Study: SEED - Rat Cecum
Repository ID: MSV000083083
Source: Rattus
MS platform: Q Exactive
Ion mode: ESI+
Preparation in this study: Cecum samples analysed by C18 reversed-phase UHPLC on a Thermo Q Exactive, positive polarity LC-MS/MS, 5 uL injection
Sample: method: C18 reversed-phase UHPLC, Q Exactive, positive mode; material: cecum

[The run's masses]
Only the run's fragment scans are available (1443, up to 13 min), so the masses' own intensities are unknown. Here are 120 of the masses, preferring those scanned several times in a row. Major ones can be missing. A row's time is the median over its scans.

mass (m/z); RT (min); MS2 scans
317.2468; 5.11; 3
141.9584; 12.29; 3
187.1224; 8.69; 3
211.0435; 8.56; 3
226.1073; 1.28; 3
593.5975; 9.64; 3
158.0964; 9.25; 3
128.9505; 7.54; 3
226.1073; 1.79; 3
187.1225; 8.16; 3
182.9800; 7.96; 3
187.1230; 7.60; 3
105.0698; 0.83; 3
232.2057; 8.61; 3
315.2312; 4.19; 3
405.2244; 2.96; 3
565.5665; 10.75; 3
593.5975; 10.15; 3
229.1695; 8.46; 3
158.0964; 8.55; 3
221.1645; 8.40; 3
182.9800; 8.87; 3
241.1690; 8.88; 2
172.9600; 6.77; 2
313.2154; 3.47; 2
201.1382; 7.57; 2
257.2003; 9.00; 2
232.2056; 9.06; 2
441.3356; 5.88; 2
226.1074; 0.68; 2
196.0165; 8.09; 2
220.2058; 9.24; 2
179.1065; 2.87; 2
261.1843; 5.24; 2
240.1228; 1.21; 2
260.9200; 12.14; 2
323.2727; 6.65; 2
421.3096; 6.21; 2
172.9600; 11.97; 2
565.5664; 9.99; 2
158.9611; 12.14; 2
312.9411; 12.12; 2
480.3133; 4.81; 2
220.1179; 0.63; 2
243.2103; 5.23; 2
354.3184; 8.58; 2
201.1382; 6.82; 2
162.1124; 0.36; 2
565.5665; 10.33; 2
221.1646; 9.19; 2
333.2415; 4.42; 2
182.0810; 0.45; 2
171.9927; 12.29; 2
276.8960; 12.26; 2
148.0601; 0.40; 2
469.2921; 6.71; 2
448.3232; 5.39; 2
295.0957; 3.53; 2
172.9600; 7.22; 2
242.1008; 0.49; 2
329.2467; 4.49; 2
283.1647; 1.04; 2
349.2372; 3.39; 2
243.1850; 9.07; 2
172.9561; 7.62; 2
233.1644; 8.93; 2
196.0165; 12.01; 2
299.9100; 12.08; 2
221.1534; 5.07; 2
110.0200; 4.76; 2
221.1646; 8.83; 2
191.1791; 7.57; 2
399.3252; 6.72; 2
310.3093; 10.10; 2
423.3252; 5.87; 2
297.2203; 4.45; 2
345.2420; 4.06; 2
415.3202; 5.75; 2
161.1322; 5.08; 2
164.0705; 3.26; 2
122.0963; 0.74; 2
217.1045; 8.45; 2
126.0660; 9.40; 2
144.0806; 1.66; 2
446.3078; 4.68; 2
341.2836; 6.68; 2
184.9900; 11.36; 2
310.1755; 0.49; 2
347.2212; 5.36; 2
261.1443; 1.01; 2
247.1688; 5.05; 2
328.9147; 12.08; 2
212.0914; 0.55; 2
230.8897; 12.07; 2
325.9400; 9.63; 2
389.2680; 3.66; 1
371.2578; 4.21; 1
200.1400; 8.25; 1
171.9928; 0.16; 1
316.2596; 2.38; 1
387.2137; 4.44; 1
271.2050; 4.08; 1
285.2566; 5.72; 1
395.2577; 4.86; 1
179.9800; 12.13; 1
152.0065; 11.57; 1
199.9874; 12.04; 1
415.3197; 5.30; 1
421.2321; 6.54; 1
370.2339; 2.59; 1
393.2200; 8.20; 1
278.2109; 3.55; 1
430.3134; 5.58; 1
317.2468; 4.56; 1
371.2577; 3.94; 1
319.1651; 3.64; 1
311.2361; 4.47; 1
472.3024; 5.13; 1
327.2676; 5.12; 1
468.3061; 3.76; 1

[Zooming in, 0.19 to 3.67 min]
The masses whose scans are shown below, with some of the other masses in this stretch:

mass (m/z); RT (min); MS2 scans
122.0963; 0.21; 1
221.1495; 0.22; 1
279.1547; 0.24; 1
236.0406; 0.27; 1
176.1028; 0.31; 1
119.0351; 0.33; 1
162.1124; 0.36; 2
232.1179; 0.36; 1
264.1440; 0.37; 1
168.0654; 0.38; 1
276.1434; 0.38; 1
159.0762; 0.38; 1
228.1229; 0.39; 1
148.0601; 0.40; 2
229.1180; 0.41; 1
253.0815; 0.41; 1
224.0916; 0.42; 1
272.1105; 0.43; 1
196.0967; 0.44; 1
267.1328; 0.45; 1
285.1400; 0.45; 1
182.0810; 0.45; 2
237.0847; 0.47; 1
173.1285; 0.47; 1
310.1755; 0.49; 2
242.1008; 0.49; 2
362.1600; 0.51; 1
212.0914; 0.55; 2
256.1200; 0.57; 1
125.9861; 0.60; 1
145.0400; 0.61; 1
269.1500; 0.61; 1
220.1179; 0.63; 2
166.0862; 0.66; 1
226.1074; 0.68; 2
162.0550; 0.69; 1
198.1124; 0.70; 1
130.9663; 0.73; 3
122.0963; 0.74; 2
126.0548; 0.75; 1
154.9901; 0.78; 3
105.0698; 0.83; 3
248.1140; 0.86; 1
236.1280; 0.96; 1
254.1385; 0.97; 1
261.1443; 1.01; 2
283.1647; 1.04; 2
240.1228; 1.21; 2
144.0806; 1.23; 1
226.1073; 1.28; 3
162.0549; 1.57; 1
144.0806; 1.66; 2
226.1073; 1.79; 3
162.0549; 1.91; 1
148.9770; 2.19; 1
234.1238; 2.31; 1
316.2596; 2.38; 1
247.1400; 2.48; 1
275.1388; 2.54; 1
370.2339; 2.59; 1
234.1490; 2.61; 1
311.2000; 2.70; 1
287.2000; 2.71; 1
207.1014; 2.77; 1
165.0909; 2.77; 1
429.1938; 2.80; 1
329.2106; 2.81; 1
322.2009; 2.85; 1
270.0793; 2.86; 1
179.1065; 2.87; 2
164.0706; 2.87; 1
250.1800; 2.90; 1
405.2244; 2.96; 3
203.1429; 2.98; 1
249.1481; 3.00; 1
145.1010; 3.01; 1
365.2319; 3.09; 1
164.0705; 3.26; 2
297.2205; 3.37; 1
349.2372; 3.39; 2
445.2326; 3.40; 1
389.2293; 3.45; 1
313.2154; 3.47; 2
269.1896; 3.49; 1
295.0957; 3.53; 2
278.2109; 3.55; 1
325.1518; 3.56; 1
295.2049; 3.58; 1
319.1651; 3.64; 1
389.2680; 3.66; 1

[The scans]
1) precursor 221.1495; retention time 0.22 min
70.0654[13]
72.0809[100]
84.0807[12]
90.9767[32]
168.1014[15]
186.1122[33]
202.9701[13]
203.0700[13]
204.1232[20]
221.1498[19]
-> Ion C9H21N2O4+, likely [M+H]+ of C9H20N2O4; structure open. (p = 0.93).
Peaks: 221.1498 C9H21N2O4+ precursor; 204.1232 C9H18NO4+ (NH3 lost); 186.1122 C9H16NO3+ (H2O + NH3 lost); 168.1014 C9H14NO2+ (2 H2O + NH3 lost); 84.0807 C5H10N+; 72.0809 C4H10N+; 70.0654 C4H8N+
Candidates for C9H20N2O4 [M+H]+, with the chance of each: 17% NCCCCNCC(=O)C(O)C(O)CO (in silico); 83% not listed

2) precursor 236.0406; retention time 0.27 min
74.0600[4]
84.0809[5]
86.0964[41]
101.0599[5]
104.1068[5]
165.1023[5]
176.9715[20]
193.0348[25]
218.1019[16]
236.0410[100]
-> Ion formula probably C6H12KN3NaO3+. Another ion of the same compound would help confirm this. (p = 0.55).
Peaks: 236.0410 C6H12KN3NaO3+ precursor; 193.0348 C5H11KN2NaO2+ (HNCO lost); 101.0599 C5H9O2+; 86.0964 C5H12N+; 84.0809 C5H10N+; 74.0600 C3H8NO+

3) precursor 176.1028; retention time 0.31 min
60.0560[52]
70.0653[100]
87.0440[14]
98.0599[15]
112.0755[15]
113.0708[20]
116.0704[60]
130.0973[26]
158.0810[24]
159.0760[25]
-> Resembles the [M+H]+ spectrum of Arginine (N=C(N)NCCCC(N)C(=O)O, m/z 175.1190); the precursor differs by +O -HN. (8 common, 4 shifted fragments) Likely C6H13N3O3, observed as [M+H]+. The scaffold is a hypothesis.
Peaks: 159.0760 C6H11N2O3+ (NH3 lost); 130.0973 C5H12N3O+ (CH2O2 lost); 116.0704 C5H10NO2+ (CH4N2O lost); 113.0708 C5H9N2O+ (CH5NO2 lost); 98.0599 C5H8NO+ (CH6N2O2 lost); 70.0653 C4H8N+

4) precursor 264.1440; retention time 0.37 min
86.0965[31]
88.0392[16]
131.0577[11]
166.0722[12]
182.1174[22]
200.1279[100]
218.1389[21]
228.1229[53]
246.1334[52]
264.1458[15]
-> Ion C11H22NO6+, likely [M+H]+ of C11H21NO6; structure open. (p = 0.96). Class: Carboxylic acids and derivatives.
Peaks: 264.1458 C11H22NO6+ precursor; 246.1334 C11H20NO5+ (H2O lost); 228.1229 C11H18NO4+ (2 H2O lost); 218.1389 C10H20NO4+ (CH2O2 lost); 200.1279 C10H18NO3+ (CH2O2 + H2O lost); 182.1174 C10H16NO2+; 88.0392 C3H6NO2+; 86.0965 C5H12N+
Candidates for C11H21NO6 [M+H]+, with the chance of each: 19% CC(C)CC(NCC(=O)C(O)C(O)CO)C(=O)O; 6% CC(C)CC(NCC1(O)OCC(O)C1O)C(=O)O (in silico); 75% not listed

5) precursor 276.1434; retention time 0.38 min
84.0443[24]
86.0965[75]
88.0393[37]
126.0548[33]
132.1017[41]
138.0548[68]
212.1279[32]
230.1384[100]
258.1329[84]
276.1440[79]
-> Composition C12H22NO6+; not identified further. (p = 1.00). Class: Carboxylic acids and derivatives.
Peaks: 276.1440 C12H22NO6+ precursor; 258.1329 C12H20NO5+ (H2O lost); 230.1384 C11H20NO4+ (CH2O2 lost); 212.1279 C11H18NO3+ (CH2O2 + H2O lost); 138.0548 C7H8NO2+; 132.1017 C6H14NO2+; 126.0548 C6H8NO2+; 88.0393 C3H6NO2+; 86.0965 C5H12N+; 84.0443 C4H6NO+
Candidates for C12H23NO7 [M+H-H2O]+, with the chance of each: 25% CC(C)CC(NC(C=O)C(O)C(O)C(O)CO)C(=O)O; 6% CC(C)CC(NCC(=O)C(O)C(O)C(O)CO)C(=O)O; 69% not listed

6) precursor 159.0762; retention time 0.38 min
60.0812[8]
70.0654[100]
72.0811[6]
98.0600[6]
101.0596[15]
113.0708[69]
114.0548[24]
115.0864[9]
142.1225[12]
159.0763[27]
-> Comes out with scan 3, and together they fit one molecule, C6H13N3O3, as [M+H]+ there and [M+H-NH3]+ here. The ion is then C6H11N2O3+.
Peaks: 159.0763 C6H11N2O3+ precursor; 115.0864 C5H11N2O+ (CO2 lost); 114.0548 C5H8NO2+ (CH3NO lost); 113.0708 C5H9N2O+ (CH2O2 lost); 101.0596 C5H9O2+ (CH2N2O lost); 98.0600 C5H8NO+ (CH3NO2 lost); 72.0811 C4H10N+ (C2HNO3 lost); 70.0654 C4H8N+ (C2H3NO3 lost); 60.0812 C3H10N+ (C3HNO3 lost)

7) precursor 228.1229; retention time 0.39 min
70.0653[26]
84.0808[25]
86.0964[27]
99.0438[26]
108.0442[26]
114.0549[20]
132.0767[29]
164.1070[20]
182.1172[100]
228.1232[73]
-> Elutes with scan 4, and the two masses fit one molecule, C11H21NO6, as [M+H]+ there and [M+H-2H2O]+ here. So this ion is probably C11H18NO4+.
Peaks: 228.1232 C11H18NO4+ precursor; 182.1172 C10H16NO2+ (CH2O2 lost); 164.1070 C10H14NO+ (CH2O2 + H2O lost); 114.0549 C5H8NO2+; 108.0442 C6H6NO+; 99.0438 C5H7O2+; 86.0964 C5H12N+; 84.0808 C5H10N+; 70.0653 C4H8N+

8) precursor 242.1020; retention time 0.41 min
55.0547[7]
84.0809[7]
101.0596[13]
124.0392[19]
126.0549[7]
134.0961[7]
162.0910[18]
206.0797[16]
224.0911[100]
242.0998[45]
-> Ion C11H16NO5+, likely [M+H]+ of C11H15NO5; structure open. (p = 0.95).
Peaks: 242.0998 C11H16NO5+ precursor; 224.0911 C11H14NO4+ (H2O lost); 162.0910 C10H12NO+ (CH4O4 lost); 134.0961 C9H12N+; 126.0549 C6H8NO2+; 124.0392 C6H6NO2+; 101.0596 C5H9O2+; 84.0809 C5H10N+; 55.0547 C4H7+

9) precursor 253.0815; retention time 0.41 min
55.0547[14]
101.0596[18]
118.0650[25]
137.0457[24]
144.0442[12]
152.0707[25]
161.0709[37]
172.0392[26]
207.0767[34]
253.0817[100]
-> Ion C11H13N2O5+, likely [M+H]+ of C11H12N2O5; structure open. (p = 0.83).
Peaks: 253.0817 C11H13N2O5+ precursor; 207.0767 C10H11N2O3+ (CH2O2 lost); 172.0392 C10H6NO2+; 161.0709 C9H9N2O+ (C2H4O4 lost); 152.0707 C8H10NO2+; 144.0442 C9H6NO+; 118.0650 C8H8N+; 101.0596 C5H9O2+; 55.0547 C4H7+
Candidates for C11H12N2O5 [M+H]+, with the chance of each: 10% 2-[(2-aminobenzoyl)amino]butanedioic acid, Nc1ccccc1C(=O)NC(CC(=O)O)C(=O)O; 90% not listed

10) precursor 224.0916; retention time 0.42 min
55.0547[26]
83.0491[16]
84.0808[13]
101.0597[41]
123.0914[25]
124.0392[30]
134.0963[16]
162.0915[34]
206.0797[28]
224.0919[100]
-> Ion formula probably C11H14NO4+. (p = 0.50).
Peaks: 224.0919 C11H14NO4+ precursor; 162.0915 C10H12NO+ (CH2O3 lost); 134.0963 C9H12N+ (C2H2O4 lost); 124.0392 C6H6NO2+; 101.0597 C5H9O2+; 84.0808 C5H10N+; 83.0491 C5H7O+; 55.0547 C4H7+

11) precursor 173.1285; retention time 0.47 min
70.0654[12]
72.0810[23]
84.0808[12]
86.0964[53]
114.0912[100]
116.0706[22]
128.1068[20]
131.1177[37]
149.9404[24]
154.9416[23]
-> Ion C8H17N2O2+, likely [M+H]+ of C8H16N2O2; structure open. (p = 0.90). Class: Carboxylic acids and derivatives.
Peaks: 131.1177 C6H15N2O+ (C2H2O lost); 128.1068 C7H14NO+ (CH3NO lost); 116.0706 C5H10NO2+ (C3H7N lost); 114.0912 C6H12NO+ (C2H5NO lost); 86.0964 C5H12N+ (C3H5NO2 lost); 84.0808 C5H10N+ (C3H7NO2 lost); 72.0810 C4H10N+; 70.0654 C4H8N+
Candidates for C8H16N2O2 [M+H]+, with the chance of each: 16% N-(4-acetamidobutyl)acetamide, CC(=O)NCCCCNC(C)=O; 12% CC(=O)C(=O)NCCCCCN (in silico); 72% not listed

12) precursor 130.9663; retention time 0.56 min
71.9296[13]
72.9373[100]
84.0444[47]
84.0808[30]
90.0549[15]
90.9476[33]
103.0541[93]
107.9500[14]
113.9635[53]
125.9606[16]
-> Likely iron adduct ion: FeC2H5NO2+. (p = 0.97)

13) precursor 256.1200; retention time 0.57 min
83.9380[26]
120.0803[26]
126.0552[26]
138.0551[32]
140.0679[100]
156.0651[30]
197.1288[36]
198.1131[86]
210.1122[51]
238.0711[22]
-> Low-mass fragments fit 138.0551 C7H8NO2+, 126.0552 C6H8NO2+, 120.0803 C8H10N+. Possible markers: 120.0803 (phenylalanine immonium).

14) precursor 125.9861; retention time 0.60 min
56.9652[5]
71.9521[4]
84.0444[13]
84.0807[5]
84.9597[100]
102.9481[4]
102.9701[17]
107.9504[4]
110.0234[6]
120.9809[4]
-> Likely calcium adduct ion: CaC3H4NO2+. (p = 0.65)

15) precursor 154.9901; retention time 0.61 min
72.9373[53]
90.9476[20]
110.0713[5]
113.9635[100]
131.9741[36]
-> Likely inorganic or metal-containing ion. (p = 0.80)

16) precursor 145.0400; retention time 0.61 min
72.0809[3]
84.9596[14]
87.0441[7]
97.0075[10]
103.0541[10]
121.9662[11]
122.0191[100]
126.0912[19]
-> Unassigned.

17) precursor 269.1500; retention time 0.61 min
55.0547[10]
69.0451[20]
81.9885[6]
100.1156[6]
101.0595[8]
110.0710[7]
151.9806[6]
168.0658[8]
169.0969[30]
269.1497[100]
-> Ion formula probably C13H21N2O4+. A better scan would help confirm this. (p = 0.77).
Peaks: 269.1497 C13H21N2O4+ precursor; 169.0969 C8H13N2O2+; 168.0658 C8H10NO3+; 101.0595 C5H9O2+; 69.0451 C3H5N2+; 55.0547 C4H7+
Candidates for C13H21N2O4 [M]+, with the chance of each: 10% O=C(O)CCCCn1cc[n+](CCCCC(=O)O)c1 (in silico); 90% not listed

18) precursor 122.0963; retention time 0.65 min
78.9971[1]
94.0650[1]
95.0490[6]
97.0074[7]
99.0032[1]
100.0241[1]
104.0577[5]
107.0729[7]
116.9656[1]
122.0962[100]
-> Ion formula probably C8H12N+.

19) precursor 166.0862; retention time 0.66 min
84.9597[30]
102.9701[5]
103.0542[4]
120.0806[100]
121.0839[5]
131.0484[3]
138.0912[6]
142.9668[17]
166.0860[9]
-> Composition C9H12NO2+; not identified further. (p = 1.00). Class: Carboxylic acids and derivatives.
Peaks: 166.0860 C9H12NO2+ precursor; 138.0912 C8H12NO+ (CO lost); 120.0806 C8H10N+ (CH2O2 lost); 103.0542 C8H7+ (CH5NO2 lost)

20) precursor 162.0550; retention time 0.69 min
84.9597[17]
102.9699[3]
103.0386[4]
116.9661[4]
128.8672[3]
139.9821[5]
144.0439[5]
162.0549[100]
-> Likely metal adduct ion. (p = 0.53)

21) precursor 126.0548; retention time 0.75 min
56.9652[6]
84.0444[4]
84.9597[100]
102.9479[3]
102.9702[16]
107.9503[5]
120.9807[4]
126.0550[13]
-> Composition C6H8NO2+; not identified further. A better scan would help confirm this. Some main peaks are unassigned, so the spectrum may be mixed.

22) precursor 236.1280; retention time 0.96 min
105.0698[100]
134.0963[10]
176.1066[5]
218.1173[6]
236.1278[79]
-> Composition C13H18NO3+; not identified further. (p = 0.99).
Peaks: 236.1278 C13H18NO3+ precursor; 218.1173 C13H16NO2+ (H2O lost); 176.1066 C11H14NO+ (C2H4O2 lost); 134.0963 C9H12N+; 105.0698 C8H9+

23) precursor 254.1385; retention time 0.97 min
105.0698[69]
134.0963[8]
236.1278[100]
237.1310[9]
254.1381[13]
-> Ion C13H20NO4+, likely [M+H]+ of C13H19NO4; structure open. (p = 0.98). Class: Benzene and substituted derivatives.
Peaks: 254.1381 C13H20NO4+ precursor; 236.1278 C13H18NO3+ (H2O lost); 134.0963 C9H12N+; 105.0698 C8H9+

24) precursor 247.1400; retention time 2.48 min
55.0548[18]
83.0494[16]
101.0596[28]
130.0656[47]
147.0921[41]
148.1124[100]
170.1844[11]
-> Low-mass fragments fit 148.1124 C10H14N+, 101.0596 C5H9O2+, 83.0494 C5H7O+.

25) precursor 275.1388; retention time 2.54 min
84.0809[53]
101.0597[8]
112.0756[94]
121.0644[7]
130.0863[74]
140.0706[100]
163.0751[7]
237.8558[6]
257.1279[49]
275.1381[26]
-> Ion C15H19N2O3+, likely [M+H]+ of C15H18N2O3; structure open. (p = 0.96).
Peaks: 275.1381 C15H19N2O3+ precursor; 257.1279 C15H17N2O2+ (H2O lost); 163.0751 C10H11O2+; 140.0706 C7H10NO2+; 130.0863 C6H12NO2+; 121.0644 C8H9O+; 112.0756 C6H10NO+; 101.0597 C5H9O2+; 84.0809 C5H10N+
Candidates for C15H18N2O3 [M+H]+, with the chance of each: 10% O=C(O)CCCCNCC(=O)c1c[nH]c2ccccc12 (in silico); 90% not listed

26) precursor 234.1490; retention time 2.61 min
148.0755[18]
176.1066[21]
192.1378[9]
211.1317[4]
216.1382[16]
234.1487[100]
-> Composition C14H20NO2+; not identified further. (p = 0.99).
Peaks: 234.1487 C14H20NO2+ precursor; 216.1382 C14H18NO+ (H2O lost); 192.1378 C12H18NO+ (C2H2O lost); 176.1066 C11H14NO+ (C3H6O lost); 148.0755 C9H10NO+ (C5H10O lost)

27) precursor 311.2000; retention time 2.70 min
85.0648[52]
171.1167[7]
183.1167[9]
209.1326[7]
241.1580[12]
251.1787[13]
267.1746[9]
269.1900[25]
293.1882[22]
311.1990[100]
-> Composition C21H27O2+; not identified further. (p = 0.99).
Peaks: 311.1990 C21H27O2+ precursor; 269.1900 C19H25O+ (C2H2O lost); 267.1746 C19H23O+ (C2H4O lost); 251.1787 C19H23+ (C2H4O2 lost); 241.1580 C17H21O+ (C4H6O lost); 209.1326 C16H17+; 183.1167 C14H15+; 171.1167 C13H15+; 85.0648 C5H9O+

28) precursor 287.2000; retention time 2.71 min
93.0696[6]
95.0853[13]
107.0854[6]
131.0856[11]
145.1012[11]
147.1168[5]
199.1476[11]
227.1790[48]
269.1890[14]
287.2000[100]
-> Composition C19H27O2+; not identified further. (p = 0.99).
Peaks: 287.2000 C19H27O2+ precursor; 269.1890 C19H25O+ (H2O lost); 227.1790 C17H23+ (C2H4O2 lost); 199.1476 C15H19+ (C4H8O2 lost); 147.1168 C11H15+; 145.1012 C11H13+; 131.0856 C10H11+; 107.0854 C8H11+; 95.0853 C7H11+; 93.0696 C7H9+

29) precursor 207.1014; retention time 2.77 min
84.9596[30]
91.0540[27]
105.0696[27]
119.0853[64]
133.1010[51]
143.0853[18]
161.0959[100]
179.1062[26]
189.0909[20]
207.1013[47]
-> Composition C12H15O3+; not identified further. (p = 1.00).
Peaks: 207.1013 C12H15O3+ precursor; 189.0909 C12H13O2+ (H2O lost); 179.1062 C11H15O2+ (CO lost); 161.0959 C11H13O+ (CH2O2 lost); 143.0853 C11H11+ (CH2O2 + H2O lost); 133.1010 C10H13+ (C2H2O3 lost); 119.0853 C9H11+ (C3H4O3 lost); 105.0696 C8H9+; 91.0540 C7H7+
Candidates for C12H14O3 [M+H]+, with the chance of each: 8% 4-methyl-2-oxatricyclo[6.3.1.04,12]dodec-7-ene-3,9-dione, CC12CCC=C3C(=O)CCC(OC1=O)C32; 8% 3a,4,5,6,9,10-hexahydro-1H-benzo[d][1]benzofuran-2,8-dione, O=C1C=C2CCCC3OC(=O)CC23CC1; 6% CC12CCC(=O)C1C1(C=CC(=O)O1)CC2; 78% not listed

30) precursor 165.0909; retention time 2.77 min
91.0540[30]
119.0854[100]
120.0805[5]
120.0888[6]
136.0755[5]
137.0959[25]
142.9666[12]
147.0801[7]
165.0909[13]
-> Composition C10H13O2+; not identified further. (p = 1.00).
Peaks: 165.0909 C10H13O2+ precursor; 147.0801 C10H11O+ (H2O lost); 137.0959 C9H13O+ (CO lost); 119.0854 C9H11+ (CH2O2 lost); 91.0540 C7H7+ (C3H6O2 lost)

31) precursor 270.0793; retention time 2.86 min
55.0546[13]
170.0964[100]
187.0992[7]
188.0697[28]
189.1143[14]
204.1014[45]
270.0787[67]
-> Ion C12H16NO4S+; neutral C12H15NO4S, RDBE 6; structure open.
Peaks: 270.0787 C12H16NO4S+ precursor; 204.1014 C12H14NO2+ (H2O2S lost); 189.1143 C12H15NO+•; 188.0697 C11H10NO2+; 170.0964 C12H12N+; 55.0546 C4H7+

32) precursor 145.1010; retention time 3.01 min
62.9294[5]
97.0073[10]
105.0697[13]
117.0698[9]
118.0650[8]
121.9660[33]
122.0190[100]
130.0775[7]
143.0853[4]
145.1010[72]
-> Composition C11H13+; not identified further. Possibly formed in the source. Some main peaks are unassigned, so the spectrum may be mixed.

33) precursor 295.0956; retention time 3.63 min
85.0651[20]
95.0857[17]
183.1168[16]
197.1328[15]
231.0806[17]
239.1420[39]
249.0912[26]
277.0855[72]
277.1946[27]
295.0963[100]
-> Composition C18H15O4+; not identified further.

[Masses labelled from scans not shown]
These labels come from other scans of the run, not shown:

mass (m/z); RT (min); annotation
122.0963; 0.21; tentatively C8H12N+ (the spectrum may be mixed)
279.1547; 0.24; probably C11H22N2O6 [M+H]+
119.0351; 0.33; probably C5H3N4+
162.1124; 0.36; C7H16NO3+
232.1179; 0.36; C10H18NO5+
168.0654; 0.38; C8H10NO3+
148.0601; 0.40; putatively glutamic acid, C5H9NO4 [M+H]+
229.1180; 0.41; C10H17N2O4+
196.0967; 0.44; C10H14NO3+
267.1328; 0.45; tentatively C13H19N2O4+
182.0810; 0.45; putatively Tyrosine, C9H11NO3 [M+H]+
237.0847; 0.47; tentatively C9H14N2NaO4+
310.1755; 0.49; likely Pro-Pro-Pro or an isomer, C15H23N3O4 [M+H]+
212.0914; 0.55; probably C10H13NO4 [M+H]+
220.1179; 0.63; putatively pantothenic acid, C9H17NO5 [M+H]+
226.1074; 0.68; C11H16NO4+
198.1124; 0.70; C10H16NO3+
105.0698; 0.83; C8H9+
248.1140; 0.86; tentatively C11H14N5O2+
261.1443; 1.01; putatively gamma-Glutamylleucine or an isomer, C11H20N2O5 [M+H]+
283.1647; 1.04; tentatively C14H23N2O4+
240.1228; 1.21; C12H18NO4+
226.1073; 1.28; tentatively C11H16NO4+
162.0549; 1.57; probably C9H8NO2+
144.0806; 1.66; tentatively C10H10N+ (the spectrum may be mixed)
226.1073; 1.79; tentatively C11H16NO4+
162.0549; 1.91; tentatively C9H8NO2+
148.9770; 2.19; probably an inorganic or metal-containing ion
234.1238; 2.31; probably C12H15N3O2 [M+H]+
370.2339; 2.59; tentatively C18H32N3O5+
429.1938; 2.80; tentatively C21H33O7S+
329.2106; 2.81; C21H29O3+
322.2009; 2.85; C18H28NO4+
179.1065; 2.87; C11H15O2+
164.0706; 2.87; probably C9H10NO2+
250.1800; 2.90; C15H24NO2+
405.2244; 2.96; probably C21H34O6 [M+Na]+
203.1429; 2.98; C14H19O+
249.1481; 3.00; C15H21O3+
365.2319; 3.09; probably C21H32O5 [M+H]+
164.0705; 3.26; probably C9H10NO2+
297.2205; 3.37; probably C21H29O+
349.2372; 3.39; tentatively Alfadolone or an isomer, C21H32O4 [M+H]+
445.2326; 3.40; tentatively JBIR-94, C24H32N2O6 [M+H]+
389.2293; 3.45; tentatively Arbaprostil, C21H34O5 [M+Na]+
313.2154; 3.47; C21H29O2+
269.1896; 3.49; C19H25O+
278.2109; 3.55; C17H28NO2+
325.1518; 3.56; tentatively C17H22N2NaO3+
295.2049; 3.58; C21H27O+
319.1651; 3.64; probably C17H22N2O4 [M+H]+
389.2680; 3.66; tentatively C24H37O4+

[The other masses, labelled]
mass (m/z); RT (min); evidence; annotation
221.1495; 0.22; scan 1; probably C9H20N2O4 [M+H]+
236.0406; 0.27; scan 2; tentatively C6H12KN3NaO3+
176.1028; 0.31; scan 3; probably C6H13N3O3 [M+H]+
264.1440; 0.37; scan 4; probably C11H21NO6 [M+H]+
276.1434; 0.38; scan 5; C12H22NO6+
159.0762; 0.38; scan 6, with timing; probably [M+H-NH3]+ of the molecule that gives 176.1028 (C6H13N3O3)
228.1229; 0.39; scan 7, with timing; probably [M+H-2H2O]+ of the molecule that gives 264.1440 (C11H21NO6)
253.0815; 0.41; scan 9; probably C11H12N2O5 [M+H]+
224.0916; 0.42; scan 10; tentatively C11H14NO4+
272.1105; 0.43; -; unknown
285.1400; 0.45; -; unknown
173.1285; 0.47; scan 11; probably C8H16N2O2 [M+H]+
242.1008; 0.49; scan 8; probably C11H15NO5 [M+H]+
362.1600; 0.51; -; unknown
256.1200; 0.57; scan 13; unknown
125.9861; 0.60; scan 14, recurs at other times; probably a calcium adduct ion (perhaps background, or a peak's tail)
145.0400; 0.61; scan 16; unknown
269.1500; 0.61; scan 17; tentatively C13H21N2O4+
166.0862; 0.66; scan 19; C9H12NO2+
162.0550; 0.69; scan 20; probably a metal adduct ion
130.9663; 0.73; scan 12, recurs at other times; probably an iron adduct ion (perhaps background, or a peak's tail)
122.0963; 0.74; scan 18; tentatively C8H12N+
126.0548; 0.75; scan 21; probably C6H8NO2+ (the spectrum may be mixed)
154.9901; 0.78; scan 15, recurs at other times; probably an inorganic or metal-containing ion (perhaps background, or a peak's tail)
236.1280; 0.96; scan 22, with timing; probably [M+H-H2O]+ of the molecule that gives 254.1385 (C13H19NO4)
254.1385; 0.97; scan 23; probably C13H19NO4 [M+H]+
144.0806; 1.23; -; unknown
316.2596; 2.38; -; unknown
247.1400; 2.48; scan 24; unknown
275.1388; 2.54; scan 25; probably C15H18N2O3 [M+H]+
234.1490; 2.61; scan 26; C14H20NO2+
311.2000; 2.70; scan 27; C21H27O2+
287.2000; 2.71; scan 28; C19H27O2+
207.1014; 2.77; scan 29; C12H15O3+
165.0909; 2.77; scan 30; C10H13O2+
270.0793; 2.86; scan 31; C12H16NO4S+
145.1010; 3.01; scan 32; probably C11H13+ (the spectrum may be mixed)
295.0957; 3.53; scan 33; probably C18H15O4+

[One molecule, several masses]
- At 0.31 min, 2 masses probably come from one molecule, C6H13N3O3: 176.1028 [M+H]+ and 159.0762 [M+H-NH3]+.
- At 0.37 min, 2 masses probably come from one molecule, C11H21NO6: 264.1440 [M+H]+ and 228.1229 [M+H-2H2O]+.
- At 0.97 min, 2 masses probably come from one molecule, C13H19NO4: 254.1385 [M+H]+ and 236.1280 [M+H-H2O]+.